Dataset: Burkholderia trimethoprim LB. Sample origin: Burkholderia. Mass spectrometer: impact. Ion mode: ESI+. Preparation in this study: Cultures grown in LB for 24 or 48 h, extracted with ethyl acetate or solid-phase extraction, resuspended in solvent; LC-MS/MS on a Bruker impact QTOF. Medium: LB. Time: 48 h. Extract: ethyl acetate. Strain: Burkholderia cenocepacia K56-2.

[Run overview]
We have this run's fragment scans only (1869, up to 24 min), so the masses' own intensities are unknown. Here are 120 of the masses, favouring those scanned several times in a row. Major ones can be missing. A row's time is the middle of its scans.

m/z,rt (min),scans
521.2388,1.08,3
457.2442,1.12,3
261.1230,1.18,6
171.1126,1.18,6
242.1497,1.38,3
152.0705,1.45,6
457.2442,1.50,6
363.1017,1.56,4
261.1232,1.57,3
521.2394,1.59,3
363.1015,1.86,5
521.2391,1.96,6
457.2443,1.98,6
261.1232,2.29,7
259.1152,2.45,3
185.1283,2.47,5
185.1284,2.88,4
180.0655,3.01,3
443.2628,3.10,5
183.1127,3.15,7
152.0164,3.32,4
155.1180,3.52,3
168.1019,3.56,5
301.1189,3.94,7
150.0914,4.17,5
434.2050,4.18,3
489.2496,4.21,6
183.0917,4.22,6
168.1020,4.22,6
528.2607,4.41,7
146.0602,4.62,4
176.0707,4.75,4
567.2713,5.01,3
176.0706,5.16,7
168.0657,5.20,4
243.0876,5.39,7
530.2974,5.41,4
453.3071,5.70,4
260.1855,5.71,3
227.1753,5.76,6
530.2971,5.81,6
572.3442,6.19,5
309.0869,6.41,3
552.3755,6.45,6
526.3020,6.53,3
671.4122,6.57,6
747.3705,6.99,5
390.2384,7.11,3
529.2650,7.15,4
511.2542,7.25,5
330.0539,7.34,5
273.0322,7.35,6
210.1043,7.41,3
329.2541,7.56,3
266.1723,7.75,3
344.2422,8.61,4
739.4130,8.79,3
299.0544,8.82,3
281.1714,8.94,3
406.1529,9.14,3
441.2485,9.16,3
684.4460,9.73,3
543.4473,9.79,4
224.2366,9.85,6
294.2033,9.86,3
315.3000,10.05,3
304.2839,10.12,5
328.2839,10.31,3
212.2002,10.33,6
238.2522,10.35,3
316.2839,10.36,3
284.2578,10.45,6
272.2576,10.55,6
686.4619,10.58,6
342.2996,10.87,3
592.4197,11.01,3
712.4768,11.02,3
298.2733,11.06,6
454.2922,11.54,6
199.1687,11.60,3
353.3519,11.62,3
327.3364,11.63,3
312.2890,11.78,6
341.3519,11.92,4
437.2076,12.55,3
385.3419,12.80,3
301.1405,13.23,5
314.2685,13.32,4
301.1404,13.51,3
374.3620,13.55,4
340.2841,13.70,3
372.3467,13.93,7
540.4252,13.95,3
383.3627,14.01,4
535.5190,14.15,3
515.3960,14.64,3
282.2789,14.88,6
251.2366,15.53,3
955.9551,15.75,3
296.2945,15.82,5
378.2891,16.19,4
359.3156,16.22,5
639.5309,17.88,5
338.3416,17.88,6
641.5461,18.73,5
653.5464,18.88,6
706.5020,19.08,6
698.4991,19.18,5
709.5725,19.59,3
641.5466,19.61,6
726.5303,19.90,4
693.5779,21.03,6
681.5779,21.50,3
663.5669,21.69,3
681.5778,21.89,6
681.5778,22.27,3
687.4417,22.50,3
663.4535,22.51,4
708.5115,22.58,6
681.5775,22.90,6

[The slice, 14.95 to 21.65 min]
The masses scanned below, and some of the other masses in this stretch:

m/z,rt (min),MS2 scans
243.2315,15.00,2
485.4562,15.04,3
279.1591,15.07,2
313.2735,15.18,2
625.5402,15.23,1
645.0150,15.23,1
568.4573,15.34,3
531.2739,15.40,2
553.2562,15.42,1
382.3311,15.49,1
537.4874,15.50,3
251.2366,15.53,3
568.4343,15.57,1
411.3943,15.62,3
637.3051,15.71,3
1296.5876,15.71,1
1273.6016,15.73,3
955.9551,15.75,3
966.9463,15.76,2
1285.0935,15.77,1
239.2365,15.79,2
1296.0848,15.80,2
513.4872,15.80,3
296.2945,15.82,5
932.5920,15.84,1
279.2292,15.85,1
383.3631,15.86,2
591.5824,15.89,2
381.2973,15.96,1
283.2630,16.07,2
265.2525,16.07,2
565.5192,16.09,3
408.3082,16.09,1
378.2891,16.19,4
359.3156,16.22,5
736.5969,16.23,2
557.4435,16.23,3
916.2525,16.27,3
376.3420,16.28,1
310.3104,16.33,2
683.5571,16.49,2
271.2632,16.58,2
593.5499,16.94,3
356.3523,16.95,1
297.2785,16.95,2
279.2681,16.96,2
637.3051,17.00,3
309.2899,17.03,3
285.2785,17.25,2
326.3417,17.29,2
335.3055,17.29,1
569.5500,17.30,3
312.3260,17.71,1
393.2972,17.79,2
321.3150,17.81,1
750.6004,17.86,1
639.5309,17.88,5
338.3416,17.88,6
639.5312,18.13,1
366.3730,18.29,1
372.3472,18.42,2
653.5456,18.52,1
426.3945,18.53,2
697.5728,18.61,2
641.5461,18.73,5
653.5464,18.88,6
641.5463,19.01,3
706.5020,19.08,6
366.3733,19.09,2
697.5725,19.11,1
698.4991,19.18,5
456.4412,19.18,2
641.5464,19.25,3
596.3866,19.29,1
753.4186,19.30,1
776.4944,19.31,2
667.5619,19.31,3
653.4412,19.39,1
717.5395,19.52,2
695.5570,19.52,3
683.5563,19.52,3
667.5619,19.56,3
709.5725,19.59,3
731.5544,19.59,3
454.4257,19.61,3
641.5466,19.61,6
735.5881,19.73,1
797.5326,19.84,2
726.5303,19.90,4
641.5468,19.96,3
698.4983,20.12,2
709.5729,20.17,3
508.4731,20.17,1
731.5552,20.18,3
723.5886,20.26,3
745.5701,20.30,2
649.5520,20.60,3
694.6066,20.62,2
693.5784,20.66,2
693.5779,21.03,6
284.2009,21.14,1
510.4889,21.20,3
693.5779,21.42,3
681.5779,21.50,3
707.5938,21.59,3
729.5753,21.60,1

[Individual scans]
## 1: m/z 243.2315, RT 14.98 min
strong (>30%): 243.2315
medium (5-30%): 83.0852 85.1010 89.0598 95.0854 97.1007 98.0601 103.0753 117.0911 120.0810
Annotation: Fragments with one fitting formula: 97.1007 C7H13+, 89.0598 C4H9O2+, 85.1010 C6H13+, 83.0852 C6H11+. Commonly read as 89.0598 (polyethylene glycol unit), though other structures fit.

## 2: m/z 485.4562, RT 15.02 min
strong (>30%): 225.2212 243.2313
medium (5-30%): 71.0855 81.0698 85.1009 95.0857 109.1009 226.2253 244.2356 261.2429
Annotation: Composition C30H61O4+; not identified further. Estimated probability 0.99.
Peak formulas, by exact mass: 71.0855 C5H11+ | 81.0698 C6H9+ | 85.1009 C6H13+ | 95.0857 C7H11+ | 109.1009 C8H13+ | 225.2212 C15H29O+ | 243.2313 C15H31O2+ | 261.2429 C15H33O3+

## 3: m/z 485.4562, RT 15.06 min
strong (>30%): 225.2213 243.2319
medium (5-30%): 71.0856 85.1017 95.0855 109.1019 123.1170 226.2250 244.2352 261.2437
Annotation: Composition C30H61O4+; not identified further. Estimated probability 0.99.
Peak formulas, by exact mass: 71.0856 C5H11+ | 85.1017 C6H13+ | 95.0855 C7H11+ | 109.1019 C8H13+ | 123.1170 C9H15+ | 225.2213 C15H29O+ | 243.2319 C15H31O2+ | 261.2437 C15H33O3+

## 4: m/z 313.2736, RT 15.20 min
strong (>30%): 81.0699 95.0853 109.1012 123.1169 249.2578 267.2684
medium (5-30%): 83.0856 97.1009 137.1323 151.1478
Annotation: Composition C19H37O3+; not identified further. Estimated probability 1.00. Class: Fatty Acyls.
Peak formulas, by exact mass: 81.0699 C6H9+ | 83.0856 C6H11+ | 95.0853 C7H11+ | 97.1009 C7H13+ | 109.1012 C8H13+ | 123.1169 C9H15+ | 137.1323 C10H17+ | 151.1478 C11H19+ | 249.2578 C18H33+ loss of CH2O2 + H2O | 267.2684 C18H35O+ loss of CH2O2

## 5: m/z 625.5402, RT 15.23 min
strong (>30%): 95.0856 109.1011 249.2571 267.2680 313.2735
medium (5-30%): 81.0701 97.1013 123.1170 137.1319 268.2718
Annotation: Best ion formula, uncertain: C38H73O6+. Estimated probability 0.74. Class: Glycerolipids.
Peak formulas, by exact mass: 81.0701 C6H9+ | 95.0856 C7H11+ | 97.1013 C7H13+ | 109.1011 C8H13+ | 123.1170 C9H15+ | 137.1319 C10H17+ | 249.2571 C18H33+ | 267.2680 C18H35O+ | 313.2735 C19H37O3+

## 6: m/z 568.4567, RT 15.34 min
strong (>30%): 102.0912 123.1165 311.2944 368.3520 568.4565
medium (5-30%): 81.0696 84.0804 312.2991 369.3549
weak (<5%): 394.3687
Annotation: Likely formula C33H61NO6 ([M+H]+, ion C33H62NO6+). Estimated probability 0.97. Class: Fatty Acyls.
Structure candidates for C33H61NO6 [M+H]+, most likely first: CCCCCCCCCCCCCCCCCC(=O)OCCN1C(C)(C)CC(OC(=O)CCC(=O)O)CC1(C)C (in silico) 22% | not listed 78%
Peak formulas, by exact mass: 81.0696 C6H9+ | 84.0804 C5H10N+ | 102.0912 C5H12NO+ | 123.1165 C9H15+ | 311.2944 C20H39O2+ | 368.3520 C23H46NO2+ | 394.3687 C25H48NO2+ | 568.4565 C33H62NO6+ precursor

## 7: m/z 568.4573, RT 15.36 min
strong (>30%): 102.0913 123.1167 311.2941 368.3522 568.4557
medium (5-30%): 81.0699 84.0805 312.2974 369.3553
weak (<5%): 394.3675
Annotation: Likely formula C33H61NO6 ([M+H]+, ion C33H62NO6+). Estimated probability 0.97. Class: Fatty Acyls.
Structure candidates for C33H61NO6 [M+H]+, most likely first: CCCCCCCCCCCCCCCCCC(=O)OCCN1C(C)(C)CC(OC(=O)CCC(=O)O)CC1(C)C (in silico) 22% | not listed 78%
Peak formulas, by exact mass: 81.0699 C6H9+ | 84.0805 C5H10N+ | 102.0913 C5H12NO+ | 123.1167 C9H15+ | 311.2941 C20H39O2+ | 368.3522 C23H46NO2+ | 394.3675 C25H48NO2+ | 568.4557 C33H62NO6+ precursor

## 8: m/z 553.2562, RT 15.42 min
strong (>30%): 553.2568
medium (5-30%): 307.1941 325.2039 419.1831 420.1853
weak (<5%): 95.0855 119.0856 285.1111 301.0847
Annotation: Fragments with one fitting formula: 119.0856 C9H11+, 95.0855 C7H11+.

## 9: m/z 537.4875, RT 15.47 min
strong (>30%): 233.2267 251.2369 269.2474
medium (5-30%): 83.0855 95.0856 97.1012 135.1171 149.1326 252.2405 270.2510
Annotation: Composition C34H65O4+; not identified further. Estimated probability 1.00. Class: Fatty Acyls.
Peak formulas, by exact mass: 83.0855 C6H11+ | 95.0856 C7H11+ | 97.1012 C7H13+ | 135.1171 C10H15+ | 149.1326 C11H17+ | 233.2267 C17H29+ | 251.2369 C17H31O+ | 269.2474 C17H33O2+

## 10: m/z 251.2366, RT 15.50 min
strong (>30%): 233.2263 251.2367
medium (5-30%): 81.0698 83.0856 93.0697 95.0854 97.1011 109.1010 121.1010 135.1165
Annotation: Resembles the [M+H-H2O]+ spectrum of FA 18:1 (m/z 265.2526); the precursor differs by -CH2. Ion formula C17H31O+. The scaffold is a hypothesis.
Peak formulas, by exact mass: 81.0698 C6H9+ | 83.0856 C6H11+ | 93.0697 C7H9+ | 95.0854 C7H11+ | 97.1011 C7H13+ | 109.1010 C8H13+ | 121.1010 C9H13+ | 135.1165 C10H15+ | 233.2263 C17H29+ loss of H2O | 251.2367 C17H31O+ precursor

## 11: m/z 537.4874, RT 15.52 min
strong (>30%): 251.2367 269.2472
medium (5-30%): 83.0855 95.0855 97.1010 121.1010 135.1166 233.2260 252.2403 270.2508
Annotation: Composition C34H65O4+; not identified further. Estimated probability 1.00. Class: Fatty Acyls.
Peak formulas, by exact mass: 83.0855 C6H11+ | 95.0855 C7H11+ | 97.1010 C7H13+ | 121.1010 C9H13+ | 135.1166 C10H15+ | 233.2260 C17H29+ | 251.2367 C17H31O+ | 269.2472 C17H33O2+

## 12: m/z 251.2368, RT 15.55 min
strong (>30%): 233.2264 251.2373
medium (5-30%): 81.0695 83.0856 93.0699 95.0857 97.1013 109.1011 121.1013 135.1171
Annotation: Composition C17H31O+; not identified further. Estimated probability 1.00.
Peak formulas, by exact mass: 81.0695 C6H9+ | 83.0856 C6H11+ | 93.0699 C7H9+ | 95.0857 C7H11+ | 97.1013 C7H13+ | 109.1011 C8H13+ | 121.1013 C9H13+ | 135.1171 C10H15+ | 233.2264 C17H29+ loss of H2O | 251.2373 C17H31O+ precursor

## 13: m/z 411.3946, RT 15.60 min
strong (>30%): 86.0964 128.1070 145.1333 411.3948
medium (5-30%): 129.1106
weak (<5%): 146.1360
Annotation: Likely formula C25H50N2O2 ([M+H]+, ion C25H51N2O2+). Estimated probability 0.99.
Structure candidates for C25H50N2O2 [M+H]+, most likely first: CCCCCCCCCCCCCCCCCC(=O)NCCCCCNC(C)=O (in silico) 21% | not listed 79%
Peak formulas, by exact mass: 86.0964 C5H12N+ | 128.1070 C7H14NO+ | 145.1333 C7H17N2O+ | 411.3948 C25H51N2O2+ precursor

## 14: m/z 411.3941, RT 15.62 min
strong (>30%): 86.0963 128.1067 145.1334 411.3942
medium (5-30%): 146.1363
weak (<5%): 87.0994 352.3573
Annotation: Likely formula C25H50N2O2 ([M+H]+, ion C25H51N2O2+). Estimated probability 0.99.
Structure candidates for C25H50N2O2 [M+H]+, most likely first: CCCCCCCCCCCCCCCCCC(=O)NCCCCCNC(C)=O (in silico) 21% | not listed 79%
Peak formulas, by exact mass: 86.0963 C5H12N+ | 128.1067 C7H14NO+ | 145.1334 C7H17N2O+ | 352.3573 C23H46NO+ loss of C2H5NO | 411.3942 C25H51N2O2+ precursor

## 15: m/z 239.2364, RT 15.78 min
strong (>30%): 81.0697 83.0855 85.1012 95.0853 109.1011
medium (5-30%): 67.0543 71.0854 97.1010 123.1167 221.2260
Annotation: Composition C16H31O+; not identified further. Estimated probability 1.00. Class: Fatty Acyls. May be an in-source fragment.
Peak formulas, by exact mass: 67.0543 C5H7+ | 71.0854 C5H11+ | 81.0697 C6H9+ | 83.0855 C6H11+ | 85.1012 C6H13+ | 95.0853 C7H11+ | 97.1010 C7H13+ | 109.1011 C8H13+ | 123.1167 C9H15+ | 221.2260 C16H29+ loss of H2O

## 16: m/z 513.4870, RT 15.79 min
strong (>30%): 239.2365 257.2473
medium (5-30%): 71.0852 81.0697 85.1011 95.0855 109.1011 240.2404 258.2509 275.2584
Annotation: Composition C32H65O4+; not identified further. Estimated probability 1.00. Class: Fatty Acyls.
Peak formulas, by exact mass: 71.0852 C5H11+ | 81.0697 C6H9+ | 85.1011 C6H13+ | 95.0855 C7H11+ | 109.1011 C8H13+ | 239.2365 C16H31O+ | 257.2473 C16H33O2+ | 275.2584 C16H35O3+

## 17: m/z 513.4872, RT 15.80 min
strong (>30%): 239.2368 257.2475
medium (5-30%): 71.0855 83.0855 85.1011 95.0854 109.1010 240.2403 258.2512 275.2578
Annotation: Composition C32H65O4+; not identified further. Estimated probability 1.00. Class: Fatty Acyls.
Peak formulas, by exact mass: 71.0855 C5H11+ | 83.0855 C6H11+ | 85.1011 C6H13+ | 95.0854 C7H11+ | 109.1010 C8H13+ | 239.2368 C16H31O+ | 257.2475 C16H33O2+ | 275.2578 C16H35O3+

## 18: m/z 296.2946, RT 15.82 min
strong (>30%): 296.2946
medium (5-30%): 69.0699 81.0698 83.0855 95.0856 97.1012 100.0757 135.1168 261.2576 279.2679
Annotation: Composition C19H38NO+; not identified further. Estimated probability 1.00. Class: Fatty Acyls.
Peak formulas, by exact mass: 69.0699 C5H9+ | 81.0698 C6H9+ | 83.0855 C6H11+ | 95.0856 C7H11+ | 97.1012 C7H13+ | 100.0757 C5H10NO+ | 135.1168 C10H15+ | 261.2576 C19H33+ loss of H2O + NH3 | 279.2679 C19H35O+ loss of NH3 | 296.2946 C19H38NO+ precursor

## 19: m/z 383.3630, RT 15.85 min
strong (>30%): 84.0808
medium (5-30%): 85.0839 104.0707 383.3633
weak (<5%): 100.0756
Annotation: Best ion formula, uncertain: C23H47N2O2+. Estimated probability 0.53.
Peak formulas, by exact mass: 84.0808 C5H10N+ | 100.0756 C5H10NO+ | 104.0707 C4H10NO2+ | 383.3633 C23H47N2O2+ precursor

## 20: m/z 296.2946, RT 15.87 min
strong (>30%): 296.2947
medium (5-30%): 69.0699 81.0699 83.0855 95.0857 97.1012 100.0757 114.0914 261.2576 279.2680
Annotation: Composition C19H38NO+; not identified further. Estimated probability 1.00. Class: Fatty Acyls.
Peak formulas, by exact mass: 69.0699 C5H9+ | 81.0699 C6H9+ | 83.0855 C6H11+ | 95.0857 C7H11+ | 97.1012 C7H13+ | 100.0757 C5H10NO+ | 114.0914 C6H12NO+ | 261.2576 C19H33+ loss of H2O + NH3 | 279.2680 C19H35O+ loss of NH3 | 296.2947 C19H38NO+ precursor

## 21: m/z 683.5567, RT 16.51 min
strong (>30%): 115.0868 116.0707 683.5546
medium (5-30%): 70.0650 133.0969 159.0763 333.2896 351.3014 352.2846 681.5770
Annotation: Fragments with one fitting formula: 159.0763 C6H11N2O3+, 133.0969 C5H13N2O2+, 116.0707 C5H10NO2+, 115.0868 C5H11N2O+, 70.0650 C4H8N+. Commonly read as 70.0650 (proline immonium), though other structures fit. Candidate ion formulas, none certain: C39H75N2O7+ 0.35.

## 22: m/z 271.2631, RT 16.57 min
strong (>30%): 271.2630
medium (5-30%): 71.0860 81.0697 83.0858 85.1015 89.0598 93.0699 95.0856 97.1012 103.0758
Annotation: Likely formula C17H34O2 ([M+H]+, ion C17H35O2+). Estimated probability 0.93. Class: Fatty Acyls.
Structure candidates for C17H34O2 [M+H]+, most likely first: FA 17:0, CCCCCCCCCCCCCCCCC(=O)O 21% | Ethyl pentadecanoate, CCCCCCCCCCCCCCC(=O)OCC 8% | not listed 71%
Peak formulas, by exact mass: 71.0860 C5H11+ | 81.0697 C6H9+ | 83.0858 C6H11+ | 85.1015 C6H13+ | 93.0699 C7H9+ | 95.0856 C7H11+ | 97.1012 C7H13+ | 103.0758 C5H11O2+ | 271.2630 C17H35O2+ precursor

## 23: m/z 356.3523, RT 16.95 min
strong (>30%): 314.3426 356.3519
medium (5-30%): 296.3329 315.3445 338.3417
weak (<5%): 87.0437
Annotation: Likely formula C22H45NO2 ([M+H]+, ion C22H46NO2+). Estimated probability 0.70.
Peak formulas, by exact mass: 87.0437 C4H7O2+ | 314.3426 C20H44NO+ loss of C2H2O | 338.3417 C22H44NO+ loss of H2O | 356.3519 C22H46NO2+ precursor

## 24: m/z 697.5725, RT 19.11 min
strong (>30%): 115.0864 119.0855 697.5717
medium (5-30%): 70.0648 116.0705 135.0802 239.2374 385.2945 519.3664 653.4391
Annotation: Likely formula C40H76N2O7 ([M+H]+, ion C40H77N2O7+). Estimated probability 0.88. Class: Carboxylic acids and derivatives. This scan alone may not settle the call.
Peak formulas, by exact mass: 70.0648 C4H8N+ | 115.0864 C5H11N2O+ | 116.0705 C5H10NO2+ | 119.0855 C9H11+ | 135.0802 C9H11O+ | 239.2374 C16H31O+ | 385.2945 C22H41O5+ | 697.5717 C40H77N2O7+ precursor

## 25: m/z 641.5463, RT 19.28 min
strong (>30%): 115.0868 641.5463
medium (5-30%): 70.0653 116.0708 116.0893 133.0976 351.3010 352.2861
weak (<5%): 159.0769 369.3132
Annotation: Likely formula C37H72N2O6 ([M+H]+, ion C37H73N2O6+). Estimated probability 0.84. Class: Carboxylic acids and derivatives.
Peak formulas, by exact mass: 70.0653 C4H8N+ | 115.0868 C5H11N2O+ | 116.0708 C5H10NO2+ | 133.0976 C5H13N2O2+ | 159.0769 C6H11N2O3+ | 351.3010 C21H39N2O2+ | 352.2861 C21H38NO3+ | 369.3132 C21H41N2O3+ | 641.5463 C37H73N2O6+ precursor

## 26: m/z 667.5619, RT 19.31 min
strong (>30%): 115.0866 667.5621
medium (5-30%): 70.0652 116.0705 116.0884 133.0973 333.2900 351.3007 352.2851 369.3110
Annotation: Likely formula C39H74N2O6 ([M+H]+, ion C39H75N2O6+). Estimated probability 0.88. Class: Carboxylic acids and derivatives.
Structure candidates for C39H74N2O6 [M+H]+, most likely first: CCCCCCC=CCCCCCCCC(O)CC(=O)OC(CCCCCCCCCCCCC)CC(=O)NC(CCCN)C(=O)O (in silico) 11% | not listed 89%
Peak formulas, by exact mass: 70.0652 C4H8N+ | 115.0866 C5H11N2O+ | 116.0705 C5H10NO2+ | 133.0973 C5H13N2O2+ | 333.2900 C21H37N2O+ | 351.3007 C21H39N2O2+ | 352.2851 C21H38NO3+ | 369.3110 C21H41N2O3+ | 667.5621 C39H75N2O6+ precursor

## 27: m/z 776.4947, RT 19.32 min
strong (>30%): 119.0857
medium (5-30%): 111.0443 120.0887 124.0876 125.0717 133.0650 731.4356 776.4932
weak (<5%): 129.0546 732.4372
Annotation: Mass differences fit C2H7N to 731.4356. Fragments with one fitting formula: 125.0717 C6H9N2O+, 119.0857 C9H11+, 111.0443 C6H7O2+.

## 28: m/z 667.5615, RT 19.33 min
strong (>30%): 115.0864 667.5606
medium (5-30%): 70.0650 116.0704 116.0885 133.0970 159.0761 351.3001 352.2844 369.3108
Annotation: Likely formula C39H74N2O6 ([M+H]+, ion C39H75N2O6+). Estimated probability 0.88. Class: Carboxylic acids and derivatives.
Structure candidates for C39H74N2O6 [M+H]+, most likely first: CCCCCCC=CCCCCCCCC(O)CC(=O)OC(CCCCCCCCCCCCC)CC(=O)NC(CCCN)C(=O)O (in silico) 11% | not listed 89%
Peak formulas, by exact mass: 70.0650 C4H8N+ | 115.0864 C5H11N2O+ | 116.0704 C5H10NO2+ | 133.0970 C5H13N2O2+ | 159.0761 C6H11N2O3+ | 351.3001 C21H39N2O2+ | 352.2844 C21H38NO3+ | 369.3108 C21H41N2O3+ | 667.5606 C39H75N2O6+ precursor

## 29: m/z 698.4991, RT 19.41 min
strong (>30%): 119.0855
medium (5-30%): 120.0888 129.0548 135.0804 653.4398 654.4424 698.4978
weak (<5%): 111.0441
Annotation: Tentatively CCCCCCCCCCCCCCCCCC(=O)OCC(O)C1OC(c2ccc(C)c(C)c2)OC2COC(c3ccc(C)c(C)c3)OC21 or a related isomer (C42H64O7, [M+NH4]+). This scan alone may not settle the call. Estimated probability 0.50.
Structure candidates for C42H64O7 [M+NH4]+, most likely first: CCCCCCCCCCCCCCCCCC(=O)OCC(O)C1OC(c2ccc(C)c(C)c2)OC2COC(c3ccc(C)c(C)c3)OC21 34% | not listed 66%
Peak formulas, by exact mass: 111.0441 C6H7O2+ | 119.0855 C9H11+ | 129.0548 C6H9O3+ | 135.0804 C9H11O+ | 653.4398 C40H61O7+ loss of C2H7N | 698.4978 C42H68NO7+ precursor

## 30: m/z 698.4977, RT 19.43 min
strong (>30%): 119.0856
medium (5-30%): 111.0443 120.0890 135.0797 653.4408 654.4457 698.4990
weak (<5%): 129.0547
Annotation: Tentatively CCCCCCCCCCCCCCCCCC(=O)OCC(O)C1OC(c2ccc(C)c(C)c2)OC2COC(c3ccc(C)c(C)c3)OC21 or a related isomer (C42H64O7, [M+NH4]+). This scan alone may not settle the call. Estimated probability 0.51.
Structure candidates for C42H64O7 [M+NH4]+, most likely first: CCCCCCCCCCCCCCCCCC(=O)OCC(O)C1OC(c2ccc(C)c(C)c2)OC2COC(c3ccc(C)c(C)c3)OC21 34% | not listed 66%
Peak formulas, by exact mass: 111.0443 C6H7O2+ | 119.0856 C9H11+ | 129.0547 C6H9O3+ | 135.0797 C9H11O+ | 653.4408 C40H61O7+ loss of C2H7N | 698.4990 C42H68NO7+ precursor

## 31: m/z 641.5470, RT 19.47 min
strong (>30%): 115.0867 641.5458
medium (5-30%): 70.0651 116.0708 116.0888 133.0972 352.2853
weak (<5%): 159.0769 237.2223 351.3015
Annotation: Likely formula C37H72N2O6 ([M+H]+, ion C37H73N2O6+). Estimated probability 0.83. Class: Carboxylic acids and derivatives.
Peak formulas, by exact mass: 70.0651 C4H8N+ | 115.0867 C5H11N2O+ | 116.0708 C5H10NO2+ | 133.0972 C5H13N2O2+ | 159.0769 C6H11N2O3+ | 237.2223 C16H29O+ | 351.3015 C21H39N2O2+ | 352.2853 C21H38NO3+ | 641.5458 C37H73N2O6+ precursor

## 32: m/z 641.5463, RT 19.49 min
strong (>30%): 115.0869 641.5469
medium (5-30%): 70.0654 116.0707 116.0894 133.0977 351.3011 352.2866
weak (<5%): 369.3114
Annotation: Likely formula C37H72N2O6 ([M+H]+, ion C37H73N2O6+). Estimated probability 0.84. Class: Carboxylic acids and derivatives.
Peak formulas, by exact mass: 70.0654 C4H8N+ | 115.0869 C5H11N2O+ | 116.0707 C5H10NO2+ | 133.0977 C5H13N2O2+ | 351.3011 C21H39N2O2+ | 369.3114 C21H41N2O3+ | 641.5469 C37H73N2O6+ precursor

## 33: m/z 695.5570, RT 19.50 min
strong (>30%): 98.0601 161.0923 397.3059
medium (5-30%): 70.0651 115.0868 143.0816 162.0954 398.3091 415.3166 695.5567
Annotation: Fragments with one fitting formula: 115.0868 C5H11N2O+, 70.0651 C4H8N+.

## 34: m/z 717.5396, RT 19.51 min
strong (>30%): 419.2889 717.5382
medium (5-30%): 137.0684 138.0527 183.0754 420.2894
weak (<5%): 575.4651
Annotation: Candidate ion formulas, none certain: C42H73N2O7+ 0.10.

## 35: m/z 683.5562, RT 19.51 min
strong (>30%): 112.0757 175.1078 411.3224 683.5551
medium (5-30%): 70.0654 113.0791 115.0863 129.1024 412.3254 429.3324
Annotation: Likely formula C39H74N2O7 ([M+H]+, ion C39H75N2O7+). Estimated probability 0.80. Class: Carboxylic acids and derivatives.
Peak formulas, by exact mass: 70.0654 C4H8N+ | 112.0757 C6H10NO+ | 115.0863 C5H11N2O+ | 129.1024 C6H13N2O+ | 175.1078 C7H15N2O3+ | 411.3224 C23H43N2O4+ | 429.3324 C23H45N2O5+ | 683.5551 C39H75N2O7+ precursor

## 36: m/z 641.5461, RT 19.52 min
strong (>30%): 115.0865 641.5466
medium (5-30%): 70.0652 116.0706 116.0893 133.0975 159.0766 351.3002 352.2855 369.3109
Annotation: Likely formula C37H72N2O6 ([M+H]+, ion C37H73N2O6+). Estimated probability 0.84. Class: Carboxylic acids and derivatives.
Peak formulas, by exact mass: 70.0652 C4H8N+ | 115.0865 C5H11N2O+ | 116.0706 C5H10NO2+ | 133.0975 C5H13N2O2+ | 159.0766 C6H11N2O3+ | 351.3002 C21H39N2O2+ | 352.2855 C21H38NO3+ | 369.3109 C21H41N2O3+ | 641.5466 C37H73N2O6+ precursor

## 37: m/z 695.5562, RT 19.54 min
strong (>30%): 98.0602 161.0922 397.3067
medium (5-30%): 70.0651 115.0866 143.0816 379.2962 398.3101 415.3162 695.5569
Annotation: Fragments with one fitting formula: 115.0866 C5H11N2O+, 70.0651 C4H8N+. Candidate ion formulas, none certain: C40H75N2O7+ 0.23.

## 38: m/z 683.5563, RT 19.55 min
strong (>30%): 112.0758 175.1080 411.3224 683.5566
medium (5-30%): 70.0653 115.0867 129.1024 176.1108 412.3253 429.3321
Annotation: Likely formula C39H74N2O7 ([M+H]+, ion C39H75N2O7+). Estimated probability 0.80. Class: Carboxylic acids and derivatives.
Peak formulas, by exact mass: 70.0653 C4H8N+ | 112.0758 C6H10NO+ | 115.0867 C5H11N2O+ | 129.1024 C6H13N2O+ | 175.1080 C7H15N2O3+ | 411.3224 C23H43N2O4+ | 429.3321 C23H45N2O5+ | 683.5566 C39H75N2O7+ precursor

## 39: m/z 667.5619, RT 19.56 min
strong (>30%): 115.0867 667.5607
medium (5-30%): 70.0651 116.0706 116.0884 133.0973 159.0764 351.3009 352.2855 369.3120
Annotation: Likely formula C39H74N2O6 ([M+H]+, ion C39H75N2O6+). Estimated probability 0.88. Class: Carboxylic acids and derivatives.
Structure candidates for C39H74N2O6 [M+H]+, most likely first: CCCCCCC=CCCCCCCCC(O)CC(=O)OC(CCCCCCCCCCCCC)CC(=O)NC(CCCN)C(=O)O (in silico) 11% | not listed 89%
Peak formulas, by exact mass: 70.0651 C4H8N+ | 115.0867 C5H11N2O+ | 116.0706 C5H10NO2+ | 133.0973 C5H13N2O2+ | 159.0764 C6H11N2O3+ | 351.3009 C21H39N2O2+ | 352.2855 C21H38NO3+ | 369.3120 C21H41N2O3+ | 667.5607 C39H75N2O6+ precursor

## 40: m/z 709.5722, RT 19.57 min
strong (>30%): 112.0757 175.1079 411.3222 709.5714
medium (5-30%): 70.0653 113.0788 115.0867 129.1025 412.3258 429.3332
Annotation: Fragments with one fitting formula: 129.1025 C6H13N2O+, 115.0867 C5H11N2O+, 70.0653 C4H8N+. Commonly read as 70.0653 (proline immonium), though other structures fit.

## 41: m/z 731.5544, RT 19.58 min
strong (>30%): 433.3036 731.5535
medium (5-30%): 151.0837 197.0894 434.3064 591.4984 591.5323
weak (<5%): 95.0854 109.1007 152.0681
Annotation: Best ion formula, uncertain: C41H76N2NaO7+. Estimated probability 0.60.
Peak formulas, by exact mass: 95.0854 C7H11+ | 109.1007 C8H13+ | 151.0837 C6H12N2NaO+ | 152.0681 C6H11NNaO2+ | 197.0894 C7H14N2NaO3+ | 731.5535 C41H76N2NaO7+ precursor

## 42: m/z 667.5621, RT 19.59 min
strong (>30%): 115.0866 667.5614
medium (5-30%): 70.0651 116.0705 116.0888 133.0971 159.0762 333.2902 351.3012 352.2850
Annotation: Likely formula C39H74N2O6 ([M+H]+, ion C39H75N2O6+). Estimated probability 0.88. Class: Carboxylic acids and derivatives.
Structure candidates for C39H74N2O6 [M+H]+, most likely first: CCCCCCC=CCCCCCCCC(O)CC(=O)OC(CCCCCCCCCCCCC)CC(=O)NC(CCCN)C(=O)O (in silico) 11% | not listed 89%
Peak formulas, by exact mass: 70.0651 C4H8N+ | 115.0866 C5H11N2O+ | 116.0705 C5H10NO2+ | 133.0971 C5H13N2O2+ | 159.0762 C6H11N2O3+ | 333.2902 C21H37N2O+ | 351.3012 C21H39N2O2+ | 352.2850 C21H38NO3+ | 667.5614 C39H75N2O6+ precursor

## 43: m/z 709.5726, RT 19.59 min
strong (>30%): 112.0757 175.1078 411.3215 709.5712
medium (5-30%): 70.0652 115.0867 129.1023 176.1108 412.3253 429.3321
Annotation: Fragments with one fitting formula: 115.0867 C5H11N2O+, 70.0652 C4H8N+. Commonly read as 70.0652 (proline immonium), though other structures fit.

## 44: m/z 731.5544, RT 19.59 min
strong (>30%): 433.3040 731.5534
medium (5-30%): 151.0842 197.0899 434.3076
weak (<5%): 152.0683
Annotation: Best ion formula, uncertain: C41H76N2NaO7+. Estimated probability 0.60.
Peak formulas, by exact mass: 151.0842 C6H12N2NaO+ | 152.0683 C6H11NNaO2+ | 197.0899 C7H14N2NaO3+ | 731.5534 C41H76N2NaO7+ precursor

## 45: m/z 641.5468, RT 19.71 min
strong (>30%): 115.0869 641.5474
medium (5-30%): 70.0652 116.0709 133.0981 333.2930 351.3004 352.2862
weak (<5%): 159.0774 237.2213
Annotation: Likely formula C37H72N2O6 ([M+H]+, ion C37H73N2O6+). Estimated probability 0.84. Class: Carboxylic acids and derivatives.
Peak formulas, by exact mass: 70.0652 C4H8N+ | 115.0869 C5H11N2O+ | 116.0709 C5H10NO2+ | 133.0981 C5H13N2O2+ | 237.2213 C16H29O+ | 351.3004 C21H39N2O2+ | 352.2862 C21H38NO3+ | 641.5474 C37H73N2O6+ precursor

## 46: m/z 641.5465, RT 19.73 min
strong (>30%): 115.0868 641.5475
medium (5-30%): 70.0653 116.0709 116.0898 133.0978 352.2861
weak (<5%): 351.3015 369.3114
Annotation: Likely formula C37H72N2O6 ([M+H]+, ion C37H73N2O6+). Estimated probability 0.84. Class: Carboxylic acids and derivatives.
Peak formulas, by exact mass: 70.0653 C4H8N+ | 115.0868 C5H11N2O+ | 116.0709 C5H10NO2+ | 133.0978 C5H13N2O2+ | 351.3015 C21H39N2O2+ | 352.2861 C21H38NO3+ | 369.3114 C21H41N2O3+ | 641.5475 C37H73N2O6+ precursor

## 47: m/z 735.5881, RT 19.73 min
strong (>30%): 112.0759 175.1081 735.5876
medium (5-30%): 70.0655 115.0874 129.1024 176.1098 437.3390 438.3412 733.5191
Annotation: Candidate ion formulas, none certain: C43H79N2O7+ 0.56. Assuming C43H79N2O7+: fragment formulas: 437.3390 C25H45N2O4+, 175.1081 C7H15N2O3+, 129.1024 C6H13N2O+, 115.0874 C5H11N2O+, 112.0759 C6H10NO+, 70.0655 C4H8N+.

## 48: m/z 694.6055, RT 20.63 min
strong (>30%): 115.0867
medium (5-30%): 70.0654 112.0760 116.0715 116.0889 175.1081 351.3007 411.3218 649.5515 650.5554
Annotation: Fragments with one fitting formula: 116.0715 C5H10NO2+, 115.0867 C5H11N2O+, 112.0760 C6H10NO+, 70.0654 C4H8N+. Commonly read as 70.0654 (proline immonium), though other structures fit.

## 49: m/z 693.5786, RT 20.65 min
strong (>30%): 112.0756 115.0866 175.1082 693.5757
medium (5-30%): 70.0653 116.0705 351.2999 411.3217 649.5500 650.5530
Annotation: Best ion formula, uncertain: C41H77N2O6+. This scan alone may not settle the call. Estimated probability 0.64.
Peak formulas, by exact mass: 70.0653 C4H8N+ | 112.0756 C6H10NO+ | 115.0866 C5H11N2O+ | 116.0705 C5H10NO2+ | 175.1082 C7H15N2O3+ | 351.2999 C21H39N2O2+ | 411.3217 C23H43N2O4+ | 649.5500 C39H73N2O5+ loss of C2H4O | 693.5757 C41H77N2O6+ precursor

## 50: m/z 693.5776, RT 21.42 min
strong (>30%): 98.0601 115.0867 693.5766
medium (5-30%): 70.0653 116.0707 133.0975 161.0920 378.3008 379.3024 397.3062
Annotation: Likely formula C41H76N2O6 ([M+H]+, ion C41H77N2O6+). Estimated probability 0.90.
Peak formulas, by exact mass: 70.0653 C4H8N+ | 98.0601 C5H8NO+ | 115.0867 C5H11N2O+ | 116.0707 C5H10NO2+ | 133.0975 C5H13N2O2+ | 161.0920 C6H13N2O3+ | 378.3008 C23H40NO3+ | 397.3062 C22H41N2O4+ | 693.5766 C41H77N2O6+ precursor

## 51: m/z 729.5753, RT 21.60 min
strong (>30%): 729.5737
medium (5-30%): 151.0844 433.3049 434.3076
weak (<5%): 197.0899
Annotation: Likely formula C42H78N2O6 ([M+Na]+, ion C42H78N2NaO6+). Estimated probability 0.79. Class: Carboxylic acids and derivatives.
Peak formulas, by exact mass: 151.0844 C6H12N2NaO+ | 197.0899 C7H14N2NaO3+ | 729.5737 C42H78N2NaO6+ precursor

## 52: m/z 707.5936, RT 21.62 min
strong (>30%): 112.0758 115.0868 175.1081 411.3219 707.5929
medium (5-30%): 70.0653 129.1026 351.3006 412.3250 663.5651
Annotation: Elutes with scan 51, and together they fit one molecule, C42H78N2O6, as [M+Na]+ there and [M+H]+ here. That would make the ion C42H79N2O6+.
Peak formulas, by exact mass: 70.0653 C4H8N+ | 112.0758 C6H10NO+ | 115.0868 C5H11N2O+ | 129.1026 C6H13N2O+ | 175.1081 C7H15N2O3+ | 351.3006 C21H39N2O2+ | 411.3219 C23H43N2O4+ | 663.5651 C40H75N2O5+ loss of C2H4O | 707.5929 C42H79N2O6+ precursor

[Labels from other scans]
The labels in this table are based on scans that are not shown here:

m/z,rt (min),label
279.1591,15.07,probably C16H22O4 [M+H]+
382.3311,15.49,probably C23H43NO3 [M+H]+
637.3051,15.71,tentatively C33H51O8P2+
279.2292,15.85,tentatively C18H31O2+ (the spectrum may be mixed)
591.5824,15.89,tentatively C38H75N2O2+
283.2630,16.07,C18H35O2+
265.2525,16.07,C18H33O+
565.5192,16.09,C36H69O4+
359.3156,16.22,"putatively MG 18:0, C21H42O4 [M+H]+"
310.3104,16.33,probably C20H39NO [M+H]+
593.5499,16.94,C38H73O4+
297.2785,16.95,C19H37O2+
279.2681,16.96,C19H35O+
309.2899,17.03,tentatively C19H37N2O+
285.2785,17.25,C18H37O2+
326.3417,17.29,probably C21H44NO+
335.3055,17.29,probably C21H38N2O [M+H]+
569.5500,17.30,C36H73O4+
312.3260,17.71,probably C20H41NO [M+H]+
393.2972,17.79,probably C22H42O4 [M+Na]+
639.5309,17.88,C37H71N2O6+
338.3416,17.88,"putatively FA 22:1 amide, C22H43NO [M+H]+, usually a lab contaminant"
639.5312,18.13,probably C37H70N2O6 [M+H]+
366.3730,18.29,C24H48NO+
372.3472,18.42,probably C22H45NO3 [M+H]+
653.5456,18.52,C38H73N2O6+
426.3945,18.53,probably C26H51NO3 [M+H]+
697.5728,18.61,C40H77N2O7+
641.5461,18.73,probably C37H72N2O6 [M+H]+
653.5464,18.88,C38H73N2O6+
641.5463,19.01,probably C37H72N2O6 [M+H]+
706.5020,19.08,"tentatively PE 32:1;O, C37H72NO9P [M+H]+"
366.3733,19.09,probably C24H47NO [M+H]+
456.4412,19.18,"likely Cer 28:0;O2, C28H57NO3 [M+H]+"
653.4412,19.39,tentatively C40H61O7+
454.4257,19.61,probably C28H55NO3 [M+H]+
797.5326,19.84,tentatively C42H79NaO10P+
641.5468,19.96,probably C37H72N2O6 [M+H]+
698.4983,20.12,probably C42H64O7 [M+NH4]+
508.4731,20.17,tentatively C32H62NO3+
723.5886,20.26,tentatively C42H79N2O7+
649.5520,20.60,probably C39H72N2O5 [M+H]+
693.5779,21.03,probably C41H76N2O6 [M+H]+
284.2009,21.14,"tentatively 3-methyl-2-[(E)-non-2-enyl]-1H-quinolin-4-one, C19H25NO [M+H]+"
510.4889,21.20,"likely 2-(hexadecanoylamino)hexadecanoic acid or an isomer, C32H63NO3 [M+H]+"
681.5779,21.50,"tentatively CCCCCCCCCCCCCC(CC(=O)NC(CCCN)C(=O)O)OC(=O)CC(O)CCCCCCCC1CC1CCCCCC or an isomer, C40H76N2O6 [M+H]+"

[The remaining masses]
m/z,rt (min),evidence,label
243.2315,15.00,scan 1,no label
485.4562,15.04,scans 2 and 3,C30H61O4+
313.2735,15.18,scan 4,C19H37O3+
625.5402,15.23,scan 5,tentatively C38H73O6+
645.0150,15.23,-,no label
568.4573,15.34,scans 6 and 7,probably C33H61NO6 [M+H]+
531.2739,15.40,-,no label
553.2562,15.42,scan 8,no label
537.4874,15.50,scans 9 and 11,C34H65O4+
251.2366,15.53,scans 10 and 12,C17H31O+
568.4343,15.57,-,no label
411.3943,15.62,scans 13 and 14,probably C25H50N2O2 [M+H]+
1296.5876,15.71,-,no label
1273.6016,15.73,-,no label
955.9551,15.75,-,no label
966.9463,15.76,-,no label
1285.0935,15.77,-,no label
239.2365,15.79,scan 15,C16H31O+
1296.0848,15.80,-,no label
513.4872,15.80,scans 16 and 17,C32H65O4+
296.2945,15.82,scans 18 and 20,C19H38NO+
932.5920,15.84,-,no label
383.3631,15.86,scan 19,tentatively C23H47N2O2+
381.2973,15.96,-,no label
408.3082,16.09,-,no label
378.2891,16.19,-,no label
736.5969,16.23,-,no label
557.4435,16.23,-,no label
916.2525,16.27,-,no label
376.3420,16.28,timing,probably [M+NH4]+ of the molecule that gives 359.3156 (putatively MG 18:0)
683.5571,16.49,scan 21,no label
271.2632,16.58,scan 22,probably C17H34O2 [M+H]+
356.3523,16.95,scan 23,probably C22H45NO2 [M+H]+
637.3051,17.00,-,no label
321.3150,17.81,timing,"probably [M+H-NH3]+ of the molecule that gives 338.3416 (putatively FA 22:1 amide), usually a lab contaminant"
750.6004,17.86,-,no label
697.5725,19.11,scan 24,probably C40H76N2O7 [M+H]+
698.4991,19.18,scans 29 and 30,"tentatively CCCCCCCCCCCCCCCCCC(=O)OCC(O)C1OC(c2ccc(C)c(C)c2)OC2COC(c3ccc(C)c(C)c3)OC21 or an isomer, C42H64O7 [M+NH4]+"
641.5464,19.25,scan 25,probably C37H72N2O6 [M+H]+
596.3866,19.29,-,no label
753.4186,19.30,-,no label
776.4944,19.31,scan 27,no label
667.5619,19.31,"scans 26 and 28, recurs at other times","probably C39H74N2O6 [M+H]+ (perhaps background, or a peak's tail)"
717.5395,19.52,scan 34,no label
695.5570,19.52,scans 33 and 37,no label
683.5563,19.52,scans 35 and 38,probably C39H74N2O7 [M+H]+
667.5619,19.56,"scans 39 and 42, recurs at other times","probably C39H74N2O6 [M+H]+ (perhaps background, or a peak's tail)"
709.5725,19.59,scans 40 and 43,no label
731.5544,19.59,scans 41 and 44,tentatively C41H76N2NaO7+
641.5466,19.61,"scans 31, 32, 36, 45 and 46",probably C37H72N2O6 [M+H]+
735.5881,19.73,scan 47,no label
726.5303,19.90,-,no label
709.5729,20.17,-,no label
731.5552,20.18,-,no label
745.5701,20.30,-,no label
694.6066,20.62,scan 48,no label
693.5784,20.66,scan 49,tentatively C41H77N2O6+
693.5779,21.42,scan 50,probably C41H76N2O6 [M+H]+
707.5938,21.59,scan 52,probably C42H78N2O6 [M+H]+
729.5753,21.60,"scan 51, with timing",probably [M+Na]+ of the molecule that gives 707.5938 (C42H78N2O6)

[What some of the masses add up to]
- At 16.22 min, 2 masses probably come from one molecule, putatively MG 18:0 (C21H42O4): 359.3156 [M+H]+ and 376.3420 [M+NH4]+.
- At 17.88 min, 2 masses probably come from one molecule, putatively FA 22:1 amide (C22H43NO), usually a lab contaminant: 338.3416 [M+H]+ and 321.3150 [M+H-NH3]+.
- At 21.59 min, 2 masses probably come from one molecule, C42H78N2O6: 707.5938 [M+H]+ and 729.5753 [M+Na]+.